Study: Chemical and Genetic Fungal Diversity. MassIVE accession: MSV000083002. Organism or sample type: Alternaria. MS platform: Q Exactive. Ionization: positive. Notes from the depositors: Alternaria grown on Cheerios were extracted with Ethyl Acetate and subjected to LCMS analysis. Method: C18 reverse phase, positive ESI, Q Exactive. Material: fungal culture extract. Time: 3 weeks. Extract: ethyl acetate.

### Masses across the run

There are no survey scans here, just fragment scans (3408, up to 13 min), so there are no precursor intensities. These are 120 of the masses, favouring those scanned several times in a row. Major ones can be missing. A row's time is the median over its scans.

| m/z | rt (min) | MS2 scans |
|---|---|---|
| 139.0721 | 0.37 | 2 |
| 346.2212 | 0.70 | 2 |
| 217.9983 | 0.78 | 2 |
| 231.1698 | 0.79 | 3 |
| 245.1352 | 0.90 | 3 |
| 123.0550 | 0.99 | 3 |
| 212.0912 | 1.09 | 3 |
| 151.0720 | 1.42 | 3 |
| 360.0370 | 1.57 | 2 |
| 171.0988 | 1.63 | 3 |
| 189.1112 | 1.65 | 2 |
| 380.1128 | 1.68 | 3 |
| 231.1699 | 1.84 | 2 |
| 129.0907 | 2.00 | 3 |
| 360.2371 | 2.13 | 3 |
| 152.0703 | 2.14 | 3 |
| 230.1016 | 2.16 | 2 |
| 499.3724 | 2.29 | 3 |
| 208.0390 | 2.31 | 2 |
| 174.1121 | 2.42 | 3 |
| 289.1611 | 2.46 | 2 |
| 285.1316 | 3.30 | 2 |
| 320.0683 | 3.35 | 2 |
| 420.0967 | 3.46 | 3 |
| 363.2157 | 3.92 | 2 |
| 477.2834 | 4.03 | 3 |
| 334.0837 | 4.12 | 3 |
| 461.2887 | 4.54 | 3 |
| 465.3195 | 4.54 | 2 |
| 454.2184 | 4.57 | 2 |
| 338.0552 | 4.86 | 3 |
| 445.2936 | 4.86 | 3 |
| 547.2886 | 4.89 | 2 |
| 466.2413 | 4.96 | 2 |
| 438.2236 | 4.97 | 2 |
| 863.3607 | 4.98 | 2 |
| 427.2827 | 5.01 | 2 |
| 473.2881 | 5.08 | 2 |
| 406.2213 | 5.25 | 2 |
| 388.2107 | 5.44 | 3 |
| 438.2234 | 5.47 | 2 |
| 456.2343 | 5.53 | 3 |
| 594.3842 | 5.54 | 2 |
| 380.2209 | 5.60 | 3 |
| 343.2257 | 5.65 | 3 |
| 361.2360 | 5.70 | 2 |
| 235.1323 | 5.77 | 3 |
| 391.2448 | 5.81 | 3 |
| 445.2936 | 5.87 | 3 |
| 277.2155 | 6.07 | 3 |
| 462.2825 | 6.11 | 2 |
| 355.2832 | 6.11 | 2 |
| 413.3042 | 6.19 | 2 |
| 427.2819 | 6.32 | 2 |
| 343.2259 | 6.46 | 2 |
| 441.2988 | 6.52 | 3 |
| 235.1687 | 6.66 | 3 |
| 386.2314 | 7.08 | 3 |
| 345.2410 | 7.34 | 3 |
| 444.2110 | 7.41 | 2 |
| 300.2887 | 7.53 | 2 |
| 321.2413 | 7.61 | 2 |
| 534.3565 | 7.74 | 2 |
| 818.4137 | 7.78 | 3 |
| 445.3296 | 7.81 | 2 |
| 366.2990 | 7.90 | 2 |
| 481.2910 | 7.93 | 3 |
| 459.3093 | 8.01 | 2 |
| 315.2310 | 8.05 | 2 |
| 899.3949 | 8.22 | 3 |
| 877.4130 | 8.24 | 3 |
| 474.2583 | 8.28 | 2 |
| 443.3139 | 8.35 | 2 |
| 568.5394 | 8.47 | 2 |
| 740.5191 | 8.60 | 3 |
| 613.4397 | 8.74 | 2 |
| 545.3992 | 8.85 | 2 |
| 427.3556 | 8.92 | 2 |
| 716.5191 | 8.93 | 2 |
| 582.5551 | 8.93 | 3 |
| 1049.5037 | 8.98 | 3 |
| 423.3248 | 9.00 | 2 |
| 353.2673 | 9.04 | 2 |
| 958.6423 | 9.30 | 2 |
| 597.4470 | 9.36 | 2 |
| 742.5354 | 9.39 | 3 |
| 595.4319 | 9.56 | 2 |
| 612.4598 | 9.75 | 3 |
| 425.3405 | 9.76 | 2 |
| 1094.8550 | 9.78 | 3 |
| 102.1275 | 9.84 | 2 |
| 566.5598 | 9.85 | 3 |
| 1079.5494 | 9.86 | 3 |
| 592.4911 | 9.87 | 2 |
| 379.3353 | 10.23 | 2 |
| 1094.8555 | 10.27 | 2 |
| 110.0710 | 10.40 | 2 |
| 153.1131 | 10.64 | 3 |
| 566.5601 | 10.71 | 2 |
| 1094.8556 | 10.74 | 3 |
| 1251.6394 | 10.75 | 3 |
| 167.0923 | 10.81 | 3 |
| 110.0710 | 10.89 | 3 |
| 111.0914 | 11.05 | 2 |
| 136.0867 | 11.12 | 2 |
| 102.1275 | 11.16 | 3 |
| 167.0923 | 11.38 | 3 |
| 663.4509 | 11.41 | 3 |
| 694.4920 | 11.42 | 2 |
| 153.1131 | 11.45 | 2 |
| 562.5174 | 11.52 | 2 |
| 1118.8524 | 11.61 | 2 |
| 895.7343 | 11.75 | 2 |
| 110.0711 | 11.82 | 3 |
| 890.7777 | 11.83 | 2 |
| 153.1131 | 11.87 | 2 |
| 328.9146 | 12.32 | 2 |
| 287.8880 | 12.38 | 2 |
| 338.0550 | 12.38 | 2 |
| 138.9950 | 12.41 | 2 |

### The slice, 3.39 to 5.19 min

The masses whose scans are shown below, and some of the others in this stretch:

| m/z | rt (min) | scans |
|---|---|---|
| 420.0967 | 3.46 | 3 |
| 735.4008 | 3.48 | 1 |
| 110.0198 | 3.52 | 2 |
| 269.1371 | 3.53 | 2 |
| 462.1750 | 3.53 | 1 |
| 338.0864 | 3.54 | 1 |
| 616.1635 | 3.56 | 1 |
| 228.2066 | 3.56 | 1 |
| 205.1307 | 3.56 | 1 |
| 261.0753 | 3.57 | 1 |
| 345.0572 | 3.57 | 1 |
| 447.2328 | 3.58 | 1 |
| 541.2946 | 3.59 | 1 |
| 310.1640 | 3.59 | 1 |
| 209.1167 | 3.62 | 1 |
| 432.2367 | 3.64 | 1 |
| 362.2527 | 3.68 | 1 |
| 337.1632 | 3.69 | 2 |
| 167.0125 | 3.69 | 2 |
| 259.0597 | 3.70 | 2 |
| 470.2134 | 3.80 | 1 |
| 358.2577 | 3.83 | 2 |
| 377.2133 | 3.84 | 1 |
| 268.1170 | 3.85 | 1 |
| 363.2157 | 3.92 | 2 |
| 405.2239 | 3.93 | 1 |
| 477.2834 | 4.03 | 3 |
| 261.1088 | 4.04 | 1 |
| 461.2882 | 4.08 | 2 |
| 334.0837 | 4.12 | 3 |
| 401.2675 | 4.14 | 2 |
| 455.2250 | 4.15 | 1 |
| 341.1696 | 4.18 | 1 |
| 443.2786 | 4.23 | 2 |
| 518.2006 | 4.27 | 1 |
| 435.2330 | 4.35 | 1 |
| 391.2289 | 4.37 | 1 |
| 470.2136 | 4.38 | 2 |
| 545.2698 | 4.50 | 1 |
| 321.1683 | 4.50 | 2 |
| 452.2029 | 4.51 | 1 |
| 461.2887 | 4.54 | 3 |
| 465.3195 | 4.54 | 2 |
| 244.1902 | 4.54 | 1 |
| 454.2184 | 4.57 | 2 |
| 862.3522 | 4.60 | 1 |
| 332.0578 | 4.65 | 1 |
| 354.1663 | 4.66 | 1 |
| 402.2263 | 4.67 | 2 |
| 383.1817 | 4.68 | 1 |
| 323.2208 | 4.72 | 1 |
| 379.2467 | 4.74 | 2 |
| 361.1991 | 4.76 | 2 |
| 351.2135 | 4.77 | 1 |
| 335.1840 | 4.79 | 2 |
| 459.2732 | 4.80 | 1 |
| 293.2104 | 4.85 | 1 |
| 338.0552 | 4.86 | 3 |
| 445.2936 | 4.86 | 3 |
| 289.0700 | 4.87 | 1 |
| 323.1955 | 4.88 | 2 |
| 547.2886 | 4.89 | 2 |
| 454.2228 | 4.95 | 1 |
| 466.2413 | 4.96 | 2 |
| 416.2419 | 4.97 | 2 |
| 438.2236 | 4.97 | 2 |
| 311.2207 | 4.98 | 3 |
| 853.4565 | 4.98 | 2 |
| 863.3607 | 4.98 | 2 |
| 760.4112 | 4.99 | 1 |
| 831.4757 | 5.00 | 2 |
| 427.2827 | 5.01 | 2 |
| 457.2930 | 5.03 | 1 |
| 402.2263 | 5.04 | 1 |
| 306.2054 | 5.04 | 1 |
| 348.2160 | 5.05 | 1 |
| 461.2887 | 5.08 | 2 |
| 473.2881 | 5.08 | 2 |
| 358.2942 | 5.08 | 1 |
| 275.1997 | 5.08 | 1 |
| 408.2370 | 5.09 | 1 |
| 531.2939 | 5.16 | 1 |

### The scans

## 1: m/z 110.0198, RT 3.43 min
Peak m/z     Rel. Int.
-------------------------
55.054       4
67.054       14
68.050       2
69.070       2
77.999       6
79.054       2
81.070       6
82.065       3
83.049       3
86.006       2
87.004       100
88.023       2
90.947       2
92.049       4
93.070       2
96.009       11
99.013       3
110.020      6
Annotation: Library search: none. Formula: undetermined.

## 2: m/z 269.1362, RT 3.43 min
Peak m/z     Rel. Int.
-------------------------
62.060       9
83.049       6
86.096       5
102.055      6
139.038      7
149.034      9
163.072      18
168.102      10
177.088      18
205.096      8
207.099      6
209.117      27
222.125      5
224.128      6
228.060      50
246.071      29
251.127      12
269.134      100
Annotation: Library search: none. Formula: undetermined. Losses from the precursor: H2O to 251.127, C2H4O2 to 209.117. Fragments with one fitting formula: 139.038 C7H7O3+, 102.055 C4H8NO2+, 86.096 C5H12N+, 83.049 C5H7O+, 62.060 C2H8NO+.

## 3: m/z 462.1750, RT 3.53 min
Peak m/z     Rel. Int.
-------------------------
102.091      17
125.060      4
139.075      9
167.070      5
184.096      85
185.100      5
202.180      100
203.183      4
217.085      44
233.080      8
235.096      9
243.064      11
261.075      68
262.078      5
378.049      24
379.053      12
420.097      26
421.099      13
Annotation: C23H28NO9+; most likely C23H27NO9 as [M+H]+. No structure assigned.
Peaks: 102.091 = C5H12NO+; 139.075 = C8H11O2+; 167.070 = C9H11O3+; 184.096 = C9H14NO3+; 217.085 = C13H13O3+; 233.080 = C13H13O4+; 235.096 = C13H15O4+; 243.064 = C14H11O4+; 261.075 = C14H13O5+

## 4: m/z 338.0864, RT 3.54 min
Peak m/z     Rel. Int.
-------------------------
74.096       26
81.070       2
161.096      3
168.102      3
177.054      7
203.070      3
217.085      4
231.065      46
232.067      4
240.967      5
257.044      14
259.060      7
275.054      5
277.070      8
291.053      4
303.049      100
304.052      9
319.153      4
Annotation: [M+NH4]+ of C15H12O8; a weak lead is alternarian acid, COc1cc(O)c(C(=O)O)c(-c2c(C)cc(C(=O)O)oc2=O)c1 or something close to it.
Ranked candidates for C15H12O8 [M+NH4]+: alternarian acid, COc1cc(O)c(C(=O)O)c(-c2c(C)cc(C(=O)O)oc2=O)c1: 0.40; COc1cc(O)cc(-c2c(C)cc(C(=O)O)oc2=O)c1C(=O)O: 0.06; COc1cc(O)c2c(=O)oc(C(=O)O)c(C(C)=CC(=O)O)c2c1: 0.05; COc1cc(O)c(C(=O)O)c(-c2c(C)cc(=O)oc2C(=O)O)c1: 0.03; none of these: 0.46
Peaks: 177.054 = C10H9O3+ loss of C5H7NO5; 231.065 = C13H11O4+ loss of C2H5NO4; 257.044 = C14H9O5+; 259.060 = C14H11O5+ loss of CH5NO3; 275.054 = C14H11O6+ loss of CH5NO2; 277.070 = C14H13O6+ loss of CH3NO2; 303.049 = C15H11O7+ loss of H2O + NH3

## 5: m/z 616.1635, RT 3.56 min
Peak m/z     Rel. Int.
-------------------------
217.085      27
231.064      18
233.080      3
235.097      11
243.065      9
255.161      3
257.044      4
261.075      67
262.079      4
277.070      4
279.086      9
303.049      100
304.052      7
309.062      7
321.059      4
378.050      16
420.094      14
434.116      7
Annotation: C29H30NO14+; most likely C29H26O14 as [M+NH4]+. No structure assigned. A better scan would help confirm this.
Peaks: 217.085 = C13H13O3+; 231.064 = C13H11O4+; 235.097 = C13H15O4+; 243.065 = C14H11O4+; 257.044 = C14H9O5+; 261.075 = C14H13O5+; 279.086 = C14H15O6+; 303.049 = C15H11O7+

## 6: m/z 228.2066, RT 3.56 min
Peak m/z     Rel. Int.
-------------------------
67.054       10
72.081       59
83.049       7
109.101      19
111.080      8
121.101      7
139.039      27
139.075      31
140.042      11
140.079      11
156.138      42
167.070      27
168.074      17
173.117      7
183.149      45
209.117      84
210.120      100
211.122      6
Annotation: Ion formula C12H26N3O+; adduct and structure open. A better scan would help confirm this. Some main peaks are unassigned, so the spectrum may be mixed.

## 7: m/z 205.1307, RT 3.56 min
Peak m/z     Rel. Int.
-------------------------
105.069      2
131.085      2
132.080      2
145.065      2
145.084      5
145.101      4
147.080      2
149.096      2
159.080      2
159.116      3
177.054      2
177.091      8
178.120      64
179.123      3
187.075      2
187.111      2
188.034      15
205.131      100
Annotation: Ion formula probably C10H18N2NaO+. A better scan would help confirm this.
Peaks: 178.120 = C9H17NNaO+ loss of HCN; 205.131 = C10H18N2NaO+ precursor

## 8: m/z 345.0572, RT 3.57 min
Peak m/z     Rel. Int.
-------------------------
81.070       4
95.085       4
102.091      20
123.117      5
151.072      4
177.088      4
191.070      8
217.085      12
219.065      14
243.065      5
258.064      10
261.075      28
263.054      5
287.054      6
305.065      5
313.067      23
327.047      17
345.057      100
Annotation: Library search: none. Formula: undetermined. Losses from the precursor: H2O to 327.047. Fragments with one fitting formula: 123.117 C9H15+, 102.091 C5H12NO+, 95.085 C7H11+, 81.070 C6H9+.

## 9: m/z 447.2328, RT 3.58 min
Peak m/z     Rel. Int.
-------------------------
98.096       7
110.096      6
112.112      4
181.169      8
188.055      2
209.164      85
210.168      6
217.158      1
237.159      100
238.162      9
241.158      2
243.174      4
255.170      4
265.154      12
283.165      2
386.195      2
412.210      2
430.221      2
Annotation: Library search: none. Ranked ion formulas (unconfirmed): C20H35N2O9+ 0.49. Fragments with one fitting formula: 110.096 C7H12N+, 98.096 C6H12N+.

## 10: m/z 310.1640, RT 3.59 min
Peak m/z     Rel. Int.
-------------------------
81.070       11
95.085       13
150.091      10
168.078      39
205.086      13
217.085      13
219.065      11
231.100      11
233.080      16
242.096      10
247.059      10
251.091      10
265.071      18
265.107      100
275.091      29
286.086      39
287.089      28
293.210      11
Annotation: Ion formula probably C16H24NO5+.
Peaks: 81.070 = C6H9+; 95.085 = C7H11+; 150.091 = C9H12NO+ loss of C7H12O4; 168.078 = C9H12O3+•; 205.086 = C12H13O3+ loss of C4H11NO2; 217.085 = C13H13O3+; 231.100 = C14H15O3+; 233.080 = C13H13O4+; 251.091 = C13H15O5+ loss of C3H9N; 265.107 = C14H17O5+ loss of C2H7N

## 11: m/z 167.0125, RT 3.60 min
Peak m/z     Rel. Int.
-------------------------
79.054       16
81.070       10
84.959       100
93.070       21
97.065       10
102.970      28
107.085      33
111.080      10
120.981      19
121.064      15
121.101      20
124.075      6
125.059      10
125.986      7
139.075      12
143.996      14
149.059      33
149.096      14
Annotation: Probably not a sample metabolite as such: calcium adduct ion, CaC5H7N2O2+.

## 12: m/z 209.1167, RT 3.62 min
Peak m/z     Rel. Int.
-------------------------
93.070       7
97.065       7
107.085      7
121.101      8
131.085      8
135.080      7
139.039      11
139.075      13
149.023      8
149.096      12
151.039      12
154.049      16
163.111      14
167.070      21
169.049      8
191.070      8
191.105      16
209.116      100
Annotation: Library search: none. Formula: undetermined. Losses from the precursor: H2O to 191.105, C3H6 to 167.070, CH2O2 to 163.111, C2H4O2 to 149.096. Fragments with one fitting formula: 167.070 C9H11O3+, 163.111 C11H15O+, 149.096 C10H13O+, 139.075 C8H11O2+, 139.039 C7H7O3+, 135.080 C9H11O+, 131.085 C10H11+, 121.101 C9H13+, 107.085 C8H11+, 97.065 C6H9O+, 93.070 C7H9+.

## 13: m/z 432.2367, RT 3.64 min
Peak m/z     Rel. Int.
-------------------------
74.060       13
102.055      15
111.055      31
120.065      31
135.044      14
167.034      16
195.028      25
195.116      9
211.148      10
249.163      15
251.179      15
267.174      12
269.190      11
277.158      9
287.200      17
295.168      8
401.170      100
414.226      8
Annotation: Ion formula probably C24H34NO6+. A better scan would help confirm this.
Peaks: 74.060 = C3H8NO+; 102.055 = C4H8NO2+; 120.065 = C4H10NO3+; 135.044 = C8H7O2+; 167.034 = C8H7O4+; 195.028 = C9H7O5+; 195.116 = C15H15+; 211.148 = C16H19+; 249.163 = C19H21+ loss of C5H13NO6; 251.179 = C19H23+ loss of C5H11NO6; 267.174 = C19H23O+ loss of C5H11NO5; 269.190 = C19H25O+ loss of C5H9NO5; 287.200 = C19H27O2+ loss of C5H7NO4; 295.168 = C20H23O2+ loss of C4H11NO4; 414.226 = C24H32NO5+ loss of H2O

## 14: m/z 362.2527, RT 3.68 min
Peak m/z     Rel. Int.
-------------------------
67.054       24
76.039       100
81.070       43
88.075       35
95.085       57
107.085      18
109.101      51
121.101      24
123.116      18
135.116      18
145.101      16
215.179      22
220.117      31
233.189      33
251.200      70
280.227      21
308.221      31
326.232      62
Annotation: C18H36NO6+; most likely C18H35NO6 as [M+H]+. No structure assigned. Class: Carboxylic acids and derivatives.
Ranked candidates for C18H35NO6 [M+H]+: O=C(O)CNC(=O)CCCCCCCC(O)C(O)CCCCCCO (in silico): 0.16; none of these: 0.84
Peaks: 67.054 = C5H7+; 76.039 = C2H6NO2+; 81.070 = C6H9+; 88.075 = C4H10NO+; 95.085 = C7H11+; 107.085 = C8H11+; 109.101 = C8H13+; 121.101 = C9H13+; 123.116 = C9H15+; 135.116 = C10H15+; 145.101 = C11H13+; 215.179 = C16H23+; 220.117 = C9H18NO5+ loss of C9H18O; 233.189 = C16H25O+; 251.200 = C16H27O2+; 280.227 = C17H30NO2+; 308.221 = C18H30NO3+ loss of 3 H2O; 326.232 = C18H32NO4+ loss of 2 H2O

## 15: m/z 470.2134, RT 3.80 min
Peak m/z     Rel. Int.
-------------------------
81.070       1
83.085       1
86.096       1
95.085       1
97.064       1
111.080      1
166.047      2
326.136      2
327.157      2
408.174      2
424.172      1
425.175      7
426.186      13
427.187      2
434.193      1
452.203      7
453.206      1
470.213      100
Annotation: C24H33NNaO7+; most likely C24H33NO7 as [M+Na]+. No structure assigned.
Peaks: 81.070 = C6H9+; 83.085 = C6H11+; 86.096 = C5H12N+; 95.085 = C7H11+; 97.064 = C6H9O+; 111.080 = C7H11O+; 166.047 = C6H9NNaO3+; 326.136 = C17H21NNaO4+ loss of C7H12O3; 327.157 = C18H24NaO4+ loss of C6H9NO3; 424.172 = C22H27NNaO6+ loss of C2H6O; 426.186 = C22H29NNaO6+ loss of C2H4O; 452.203 = C24H31NNaO6+ loss of H2O; 470.213 = C24H33NNaO7+ precursor

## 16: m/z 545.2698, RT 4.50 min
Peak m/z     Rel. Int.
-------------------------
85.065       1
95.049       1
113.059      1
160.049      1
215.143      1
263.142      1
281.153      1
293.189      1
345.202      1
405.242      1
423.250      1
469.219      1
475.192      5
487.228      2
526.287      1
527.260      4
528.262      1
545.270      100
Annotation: C28H42NaO9+; most likely C28H42O9 as [M+Na]+. No structure assigned.
Peaks: 85.065 = C5H9O+; 95.049 = C6H7O+; 113.059 = C6H9O2+; 160.049 = C8H9NaO2+•; 215.143 = C15H19O+; 263.142 = C19H19O+; 281.153 = C19H21O2+; 293.189 = C21H25O+; 345.202 = C19H30NaO4+; 405.242 = C27H33O3+; 423.250 = C25H36NaO4+ loss of C3H6O5; 469.219 = C25H34NaO7+ loss of C3H8O2; 475.192 = C23H32NaO9+ loss of C5H10; 487.228 = C25H36NaO8+ loss of C3H6O; 527.260 = C28H40NaO8+ loss of H2O; 545.270 = C28H42NaO9+ precursor

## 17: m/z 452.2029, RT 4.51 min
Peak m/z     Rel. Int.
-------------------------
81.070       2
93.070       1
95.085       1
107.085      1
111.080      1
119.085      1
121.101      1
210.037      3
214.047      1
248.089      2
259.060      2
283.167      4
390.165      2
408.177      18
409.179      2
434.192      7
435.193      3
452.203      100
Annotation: C24H31NNaO6+; most likely C24H31NO6 as [M+Na]+. No structure assigned.
Peaks: 81.070 = C6H9+; 93.070 = C7H9+; 95.085 = C7H11+; 107.085 = C8H11+; 111.080 = C7H11O+; 119.085 = C9H11+; 121.101 = C9H13+; 210.037 = C7H9NNaO5+; 214.047 = C10H9NNaO3+; 248.089 = C11H15NNaO4+; 259.060 = C14H11O5+ loss of C10H20NNaO; 283.167 = C17H24NaO2+ loss of C7H7NO4; 408.177 = C22H27NNaO5+ loss of C2H4O; 434.192 = C24H29NNaO5+ loss of H2O; 452.203 = C24H31NNaO6+ precursor

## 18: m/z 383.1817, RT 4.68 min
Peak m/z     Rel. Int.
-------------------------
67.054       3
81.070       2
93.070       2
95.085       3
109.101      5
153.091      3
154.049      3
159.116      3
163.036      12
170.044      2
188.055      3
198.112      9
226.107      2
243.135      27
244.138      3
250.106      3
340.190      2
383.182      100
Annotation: C21H28NaO5+; most likely C21H28O5 as [M+Na]+. No structure assigned.
Peaks: 67.054 = C5H7+; 81.070 = C6H9+; 93.070 = C7H9+; 95.085 = C7H11+; 109.101 = C8H13+; 153.091 = C9H13O2+; 159.116 = C12H15+; 163.036 = C7H8NaO3+; 243.135 = C14H20NaO2+ loss of C7H8O3; 383.182 = C21H28NaO5+ precursor

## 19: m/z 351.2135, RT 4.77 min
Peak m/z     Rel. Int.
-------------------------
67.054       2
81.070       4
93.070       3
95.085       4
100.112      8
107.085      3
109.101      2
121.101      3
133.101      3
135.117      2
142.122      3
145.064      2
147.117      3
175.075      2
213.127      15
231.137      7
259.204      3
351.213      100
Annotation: C18H32NaO5+; most likely C18H32O5 as [M+Na]+. No structure assigned. A better scan would help confirm this.
Peaks: 67.054 = C5H7+; 81.070 = C6H9+; 93.070 = C7H9+; 95.085 = C7H11+; 107.085 = C8H11+; 109.101 = C8H13+; 121.101 = C9H13+; 133.101 = C10H13+; 135.117 = C10H15+; 145.064 = C10H9O+; 147.117 = C11H15+; 175.075 = C11H11O2+; 213.127 = C15H17O+; 231.137 = C15H19O2+; 259.204 = C18H27O+; 351.213 = C18H32NaO5+ precursor

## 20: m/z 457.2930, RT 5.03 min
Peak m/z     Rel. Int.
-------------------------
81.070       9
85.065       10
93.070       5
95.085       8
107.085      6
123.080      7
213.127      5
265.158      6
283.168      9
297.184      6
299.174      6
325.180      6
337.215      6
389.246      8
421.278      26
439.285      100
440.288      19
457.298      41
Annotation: Ion formula C28H41O5+; adduct and structure open.
Peaks: 81.070 = C6H9+; 85.065 = C5H9O+; 93.070 = C7H9+; 95.085 = C7H11+; 107.085 = C8H11+; 123.080 = C8H11O+; 213.127 = C15H17O+; 265.158 = C19H21O+ loss of C9H20O4; 283.168 = C19H23O2+ loss of C9H18O3; 297.184 = C20H25O2+ loss of C8H16O3; 325.180 = C21H25O3+ loss of C7H16O2; 337.215 = C23H29O2+ loss of C5H12O3; 389.246 = C27H33O2+; 439.285 = C28H39O4+ loss of H2O; 457.298 = C28H41O5+ precursor

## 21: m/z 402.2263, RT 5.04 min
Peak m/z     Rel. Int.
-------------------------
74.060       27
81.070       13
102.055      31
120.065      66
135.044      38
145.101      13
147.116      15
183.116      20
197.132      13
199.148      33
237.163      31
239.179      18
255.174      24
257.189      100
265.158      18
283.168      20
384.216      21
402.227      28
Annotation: Ion formula C23H32NO5+; adduct and structure open.
Peaks: 74.060 = C3H8NO+; 81.070 = C6H9+; 102.055 = C4H8NO2+; 120.065 = C4H10NO3+; 135.044 = C8H7O2+; 145.101 = C11H13+; 147.116 = C11H15+; 183.116 = C14H15+; 197.132 = C15H17+; 199.148 = C15H19+; 237.163 = C18H21+ loss of C5H11NO5; 239.179 = C18H23+ loss of C5H9NO5; 255.174 = C18H23O+ loss of C5H9NO4; 257.189 = C18H25O+ loss of C5H7NO4; 265.158 = C19H21O+ loss of C4H11NO4; 283.168 = C19H23O2+ loss of C4H9NO3; 384.216 = C23H30NO4+ loss of H2O; 402.227 = C23H32NO5+ precursor

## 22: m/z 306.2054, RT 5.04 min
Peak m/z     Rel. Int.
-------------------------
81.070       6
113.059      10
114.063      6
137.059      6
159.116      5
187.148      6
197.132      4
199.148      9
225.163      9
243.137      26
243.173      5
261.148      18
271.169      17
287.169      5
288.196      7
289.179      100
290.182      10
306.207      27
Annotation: Ion formula C18H28NO3+; adduct and structure open.
Peaks: 81.070 = C6H9+; 113.059 = C6H9O2+ loss of C12H19NO; 137.059 = C8H9O2+ loss of C10H19NO; 159.116 = C12H15+ loss of C6H13NO3; 187.148 = C14H19+ loss of C4H9NO3; 197.132 = C15H17+; 199.148 = C15H19+ loss of C3H9NO3; 225.163 = C17H21+; 243.137 = C16H19O2+; 243.173 = C17H23O+ loss of CH5NO2; 261.148 = C16H21O3+ loss of C2H7N; 271.169 = C18H23O2+ loss of H2O + NH3; 288.196 = C18H26NO2+ loss of H2O; 289.179 = C18H25O3+ loss of NH3; 306.207 = C18H28NO3+ precursor

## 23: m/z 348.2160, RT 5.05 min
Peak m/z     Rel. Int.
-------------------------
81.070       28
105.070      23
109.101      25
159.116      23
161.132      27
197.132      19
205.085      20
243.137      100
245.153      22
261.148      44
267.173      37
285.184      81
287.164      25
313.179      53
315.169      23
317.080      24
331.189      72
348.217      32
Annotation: Ion formula C20H30NO4+; adduct and structure open.
Peaks: 81.070 = C6H9+; 105.070 = C8H9+; 109.101 = C8H13+; 159.116 = C12H15+ loss of C8H15NO4; 161.132 = C12H17+ loss of C8H13NO4; 197.132 = C15H17+ loss of C5H13NO4; 205.085 = C12H13O3+ loss of C8H17NO; 243.137 = C16H19O2+ loss of C4H11NO2; 245.153 = C16H21O2+ loss of C4H9NO2; 261.148 = C16H21O3+ loss of C4H9NO; 267.173 = C19H23O+; 285.184 = C19H25O2+ loss of CH5NO2; 287.164 = C18H23O3+ loss of C2H7NO; 313.179 = C20H25O3+ loss of H2O + NH3; 331.189 = C20H27O4+ loss of NH3; 348.217 = C20H30NO4+ precursor

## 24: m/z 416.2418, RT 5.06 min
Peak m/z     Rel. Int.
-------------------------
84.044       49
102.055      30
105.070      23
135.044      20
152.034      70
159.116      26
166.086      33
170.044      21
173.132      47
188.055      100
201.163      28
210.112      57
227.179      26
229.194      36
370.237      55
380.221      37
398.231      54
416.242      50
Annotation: Ion formula C24H34NO5+; adduct and structure open.
Peaks: 84.044 = C4H6NO+; 102.055 = C4H8NO2+; 105.070 = C8H9+; 135.044 = C8H7O2+; 152.034 = C7H6NO3+; 159.116 = C12H15+; 166.086 = C9H12NO2+; 170.044 = C7H8NO4+; 173.132 = C13H17+; 188.055 = C7H10NO5+; 201.163 = C15H21+; 210.112 = C11H16NO3+; 227.179 = C17H23+ loss of C7H11NO5; 229.194 = C17H25+ loss of C7H9NO5; 370.237 = C23H32NO3+ loss of CH2O2; 380.221 = C24H30NO3+ loss of 2 H2O; 398.231 = C24H32NO4+ loss of H2O; 416.242 = C24H34NO5+ precursor

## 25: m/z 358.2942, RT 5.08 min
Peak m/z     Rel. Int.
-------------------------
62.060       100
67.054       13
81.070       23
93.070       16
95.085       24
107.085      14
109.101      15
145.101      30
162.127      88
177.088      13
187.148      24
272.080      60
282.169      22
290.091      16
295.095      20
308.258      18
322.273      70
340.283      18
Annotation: Ion formula C20H40NO4+; adduct and structure open.
Peaks: 62.060 = C2H8NO+; 67.054 = C5H7+; 81.070 = C6H9+; 93.070 = C7H9+; 95.085 = C7H11+; 107.085 = C8H11+; 109.101 = C8H13+; 145.101 = C11H13+; 162.127 = C11H16N+; 187.148 = C14H19+; 308.258 = C19H34NO2+; 322.273 = C20H36NO2+ loss of 2 H2O; 340.283 = C20H38NO3+ loss of H2O

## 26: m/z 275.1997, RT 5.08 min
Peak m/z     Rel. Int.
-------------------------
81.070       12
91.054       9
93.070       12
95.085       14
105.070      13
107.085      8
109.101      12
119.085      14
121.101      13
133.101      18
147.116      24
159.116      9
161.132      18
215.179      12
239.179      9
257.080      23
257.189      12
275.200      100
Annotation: Ion formula C18H27O2+; adduct and structure open. Class: Fatty Acyls.
Peaks: 81.070 = C6H9+ loss of C12H18O2; 91.054 = C7H7+ loss of C11H20O2; 93.070 = C7H9+ loss of C11H18O2; 95.085 = C7H11+ loss of C11H16O2; 105.070 = C8H9+ loss of C10H18O2; 107.085 = C8H11+ loss of C10H16O2; 109.101 = C8H13+ loss of C10H14O2; 119.085 = C9H11+ loss of C9H16O2; 121.101 = C9H13+ loss of C9H14O2; 133.101 = C10H13+ loss of C8H14O2; 147.116 = C11H15+ loss of C7H12O2; 159.116 = C12H15+ loss of C6H12O2; 161.132 = C12H17+ loss of C6H10O2; 215.179 = C16H23+ loss of C2H4O2; 239.179 = C18H23+ loss of 2 H2O; 257.189 = C18H25O+ loss of H2O; 275.200 = C18H27O2+ precursor

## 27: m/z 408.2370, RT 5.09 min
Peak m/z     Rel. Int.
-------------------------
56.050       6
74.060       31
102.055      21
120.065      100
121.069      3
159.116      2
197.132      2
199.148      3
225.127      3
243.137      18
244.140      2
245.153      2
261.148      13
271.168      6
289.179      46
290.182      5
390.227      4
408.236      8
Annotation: C22H34NO6+; most likely C22H33NO6 as [M+H]+. No structure assigned.
Peaks: 56.050 = C3H6N+; 74.060 = C3H8NO+; 102.055 = C4H8NO2+; 120.065 = C4H10NO3+; 243.137 = C16H19O2+ loss of C6H15NO4; 261.148 = C16H21O3+ loss of C6H13NO3; 271.168 = C18H23O2+ loss of C4H11NO4; 289.179 = C18H25O3+ loss of C4H9NO3; 408.236 = C22H34NO6+ precursor

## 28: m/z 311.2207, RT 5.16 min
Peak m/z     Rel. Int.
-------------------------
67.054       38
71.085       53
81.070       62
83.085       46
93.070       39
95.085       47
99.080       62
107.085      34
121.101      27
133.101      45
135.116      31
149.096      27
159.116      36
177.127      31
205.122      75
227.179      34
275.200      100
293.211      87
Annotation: Ion formula C18H31O4+; adduct and structure open.
Peaks: 67.054 = C5H7+; 71.085 = C5H11+; 81.070 = C6H9+; 83.085 = C6H11+; 93.070 = C7H9+; 95.085 = C7H11+; 99.080 = C6H11O+; 107.085 = C8H11+; 121.101 = C9H13+ loss of C9H18O4; 133.101 = C10H13+ loss of C8H18O4; 135.116 = C10H15+ loss of C8H16O4; 149.096 = C10H13O+ loss of C8H18O3; 159.116 = C12H15+; 177.127 = C12H17O+ loss of C6H14O3; 227.179 = C17H23+; 275.200 = C18H27O2+ loss of 2 H2O; 293.211 = C18H29O3+ loss of H2O

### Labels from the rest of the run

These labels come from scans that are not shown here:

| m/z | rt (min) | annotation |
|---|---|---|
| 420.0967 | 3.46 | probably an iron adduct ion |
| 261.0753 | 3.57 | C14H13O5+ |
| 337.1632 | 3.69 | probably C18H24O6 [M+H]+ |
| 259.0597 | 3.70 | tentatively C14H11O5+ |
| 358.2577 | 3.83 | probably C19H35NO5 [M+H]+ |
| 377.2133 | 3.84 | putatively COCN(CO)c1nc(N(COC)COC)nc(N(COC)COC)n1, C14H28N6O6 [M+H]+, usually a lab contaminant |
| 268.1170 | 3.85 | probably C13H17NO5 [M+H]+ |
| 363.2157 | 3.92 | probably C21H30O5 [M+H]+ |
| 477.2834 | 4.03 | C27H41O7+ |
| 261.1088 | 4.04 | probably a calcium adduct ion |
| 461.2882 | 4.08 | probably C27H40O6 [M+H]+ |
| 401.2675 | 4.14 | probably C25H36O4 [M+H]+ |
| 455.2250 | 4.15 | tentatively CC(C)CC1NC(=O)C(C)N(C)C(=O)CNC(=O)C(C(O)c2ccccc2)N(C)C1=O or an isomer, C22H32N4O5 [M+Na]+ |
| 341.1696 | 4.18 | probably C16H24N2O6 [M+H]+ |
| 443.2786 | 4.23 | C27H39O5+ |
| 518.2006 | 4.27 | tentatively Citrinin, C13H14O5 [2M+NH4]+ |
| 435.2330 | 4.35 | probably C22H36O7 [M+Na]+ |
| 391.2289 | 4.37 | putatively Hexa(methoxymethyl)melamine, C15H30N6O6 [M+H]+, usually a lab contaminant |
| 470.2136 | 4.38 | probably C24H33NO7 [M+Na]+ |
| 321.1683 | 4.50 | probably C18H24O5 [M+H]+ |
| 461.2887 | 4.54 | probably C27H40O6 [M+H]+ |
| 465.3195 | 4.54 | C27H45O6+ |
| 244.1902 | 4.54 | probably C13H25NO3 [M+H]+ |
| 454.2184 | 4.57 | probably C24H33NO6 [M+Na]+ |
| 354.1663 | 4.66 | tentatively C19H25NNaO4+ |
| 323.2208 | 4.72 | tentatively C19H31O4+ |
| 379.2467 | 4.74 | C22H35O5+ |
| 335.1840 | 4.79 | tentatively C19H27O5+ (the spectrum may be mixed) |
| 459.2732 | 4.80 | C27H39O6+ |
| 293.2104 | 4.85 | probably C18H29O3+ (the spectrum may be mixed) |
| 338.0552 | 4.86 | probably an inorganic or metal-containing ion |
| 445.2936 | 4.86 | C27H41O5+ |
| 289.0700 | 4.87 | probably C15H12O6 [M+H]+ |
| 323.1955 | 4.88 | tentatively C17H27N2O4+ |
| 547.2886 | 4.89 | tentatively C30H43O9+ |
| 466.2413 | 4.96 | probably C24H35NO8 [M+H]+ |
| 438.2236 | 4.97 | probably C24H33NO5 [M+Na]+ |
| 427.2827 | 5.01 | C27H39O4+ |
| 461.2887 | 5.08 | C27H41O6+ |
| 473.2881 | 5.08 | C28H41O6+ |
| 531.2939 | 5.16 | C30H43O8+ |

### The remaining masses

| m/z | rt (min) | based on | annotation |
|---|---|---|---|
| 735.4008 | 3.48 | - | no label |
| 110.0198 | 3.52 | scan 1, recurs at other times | no label (perhaps background, or a peak's tail) |
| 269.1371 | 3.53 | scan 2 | no label |
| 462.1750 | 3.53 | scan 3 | probably C23H27NO9 [M+H]+ |
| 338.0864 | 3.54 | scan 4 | tentatively alternarian acid or an isomer, C15H12O8 [M+NH4]+ |
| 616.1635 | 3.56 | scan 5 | probably C29H26O14 [M+NH4]+ |
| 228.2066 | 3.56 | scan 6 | probably C12H26N3O+ (the spectrum may be mixed) |
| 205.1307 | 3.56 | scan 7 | tentatively C10H18N2NaO+ |
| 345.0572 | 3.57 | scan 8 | no label |
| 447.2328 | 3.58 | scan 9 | no label |
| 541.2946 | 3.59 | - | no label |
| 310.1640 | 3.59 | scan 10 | tentatively C16H24NO5+ |
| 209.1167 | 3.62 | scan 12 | no label |
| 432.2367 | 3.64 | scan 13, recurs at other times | tentatively C24H34NO6+ (perhaps background, or a peak's tail) |
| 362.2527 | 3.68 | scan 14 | probably C18H35NO6 [M+H]+ |
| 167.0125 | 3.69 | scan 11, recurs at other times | probably a calcium adduct ion (perhaps background, or a peak's tail) |
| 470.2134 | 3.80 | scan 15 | probably C24H33NO7 [M+Na]+ |
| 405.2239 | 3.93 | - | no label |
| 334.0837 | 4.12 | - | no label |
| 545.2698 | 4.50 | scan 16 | probably C28H42O9 [M+Na]+ |
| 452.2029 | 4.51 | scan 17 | probably C24H31NO6 [M+Na]+ |
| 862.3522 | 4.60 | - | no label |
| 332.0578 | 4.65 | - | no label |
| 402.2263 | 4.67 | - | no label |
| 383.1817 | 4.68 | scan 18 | probably C21H28O5 [M+Na]+ |
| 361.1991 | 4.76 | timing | probably [M+H]+ of the molecule that gives 383.1817 (C21H28O5) |
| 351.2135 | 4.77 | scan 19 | probably C18H32O5 [M+Na]+ |
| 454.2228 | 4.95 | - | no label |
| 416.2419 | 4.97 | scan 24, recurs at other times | C24H34NO5+ (perhaps background, or a peak's tail) |
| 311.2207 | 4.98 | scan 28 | C18H31O4+ |
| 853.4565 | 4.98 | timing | probably [2M+Na]+ of the molecule that gives 438.2236 (C24H33NO5) |
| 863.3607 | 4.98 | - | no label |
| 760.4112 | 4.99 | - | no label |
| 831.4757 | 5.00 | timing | probably [2M+H]+ of the molecule that gives 438.2236 (C24H33NO5) |
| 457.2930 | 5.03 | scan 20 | C28H41O5+ |
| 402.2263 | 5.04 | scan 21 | C23H32NO5+ |
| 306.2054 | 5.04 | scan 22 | C18H28NO3+ |
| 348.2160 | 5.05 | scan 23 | C20H30NO4+ |
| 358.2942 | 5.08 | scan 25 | C20H40NO4+ |
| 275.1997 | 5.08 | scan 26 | C18H27O2+ |
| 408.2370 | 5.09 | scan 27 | probably C22H33NO6 [M+H]+ |

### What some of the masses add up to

- At 4.68 min, 2 masses probably come from one molecule, C21H28O5: 383.1817 [M+Na]+ and 361.1991 [M+H]+.
- At 4.97 min, 3 masses probably come from one molecule, C24H33NO5: 438.2236 [M+Na]+, 831.4757 [2M+H]+ and 853.4565 [2M+Na]+.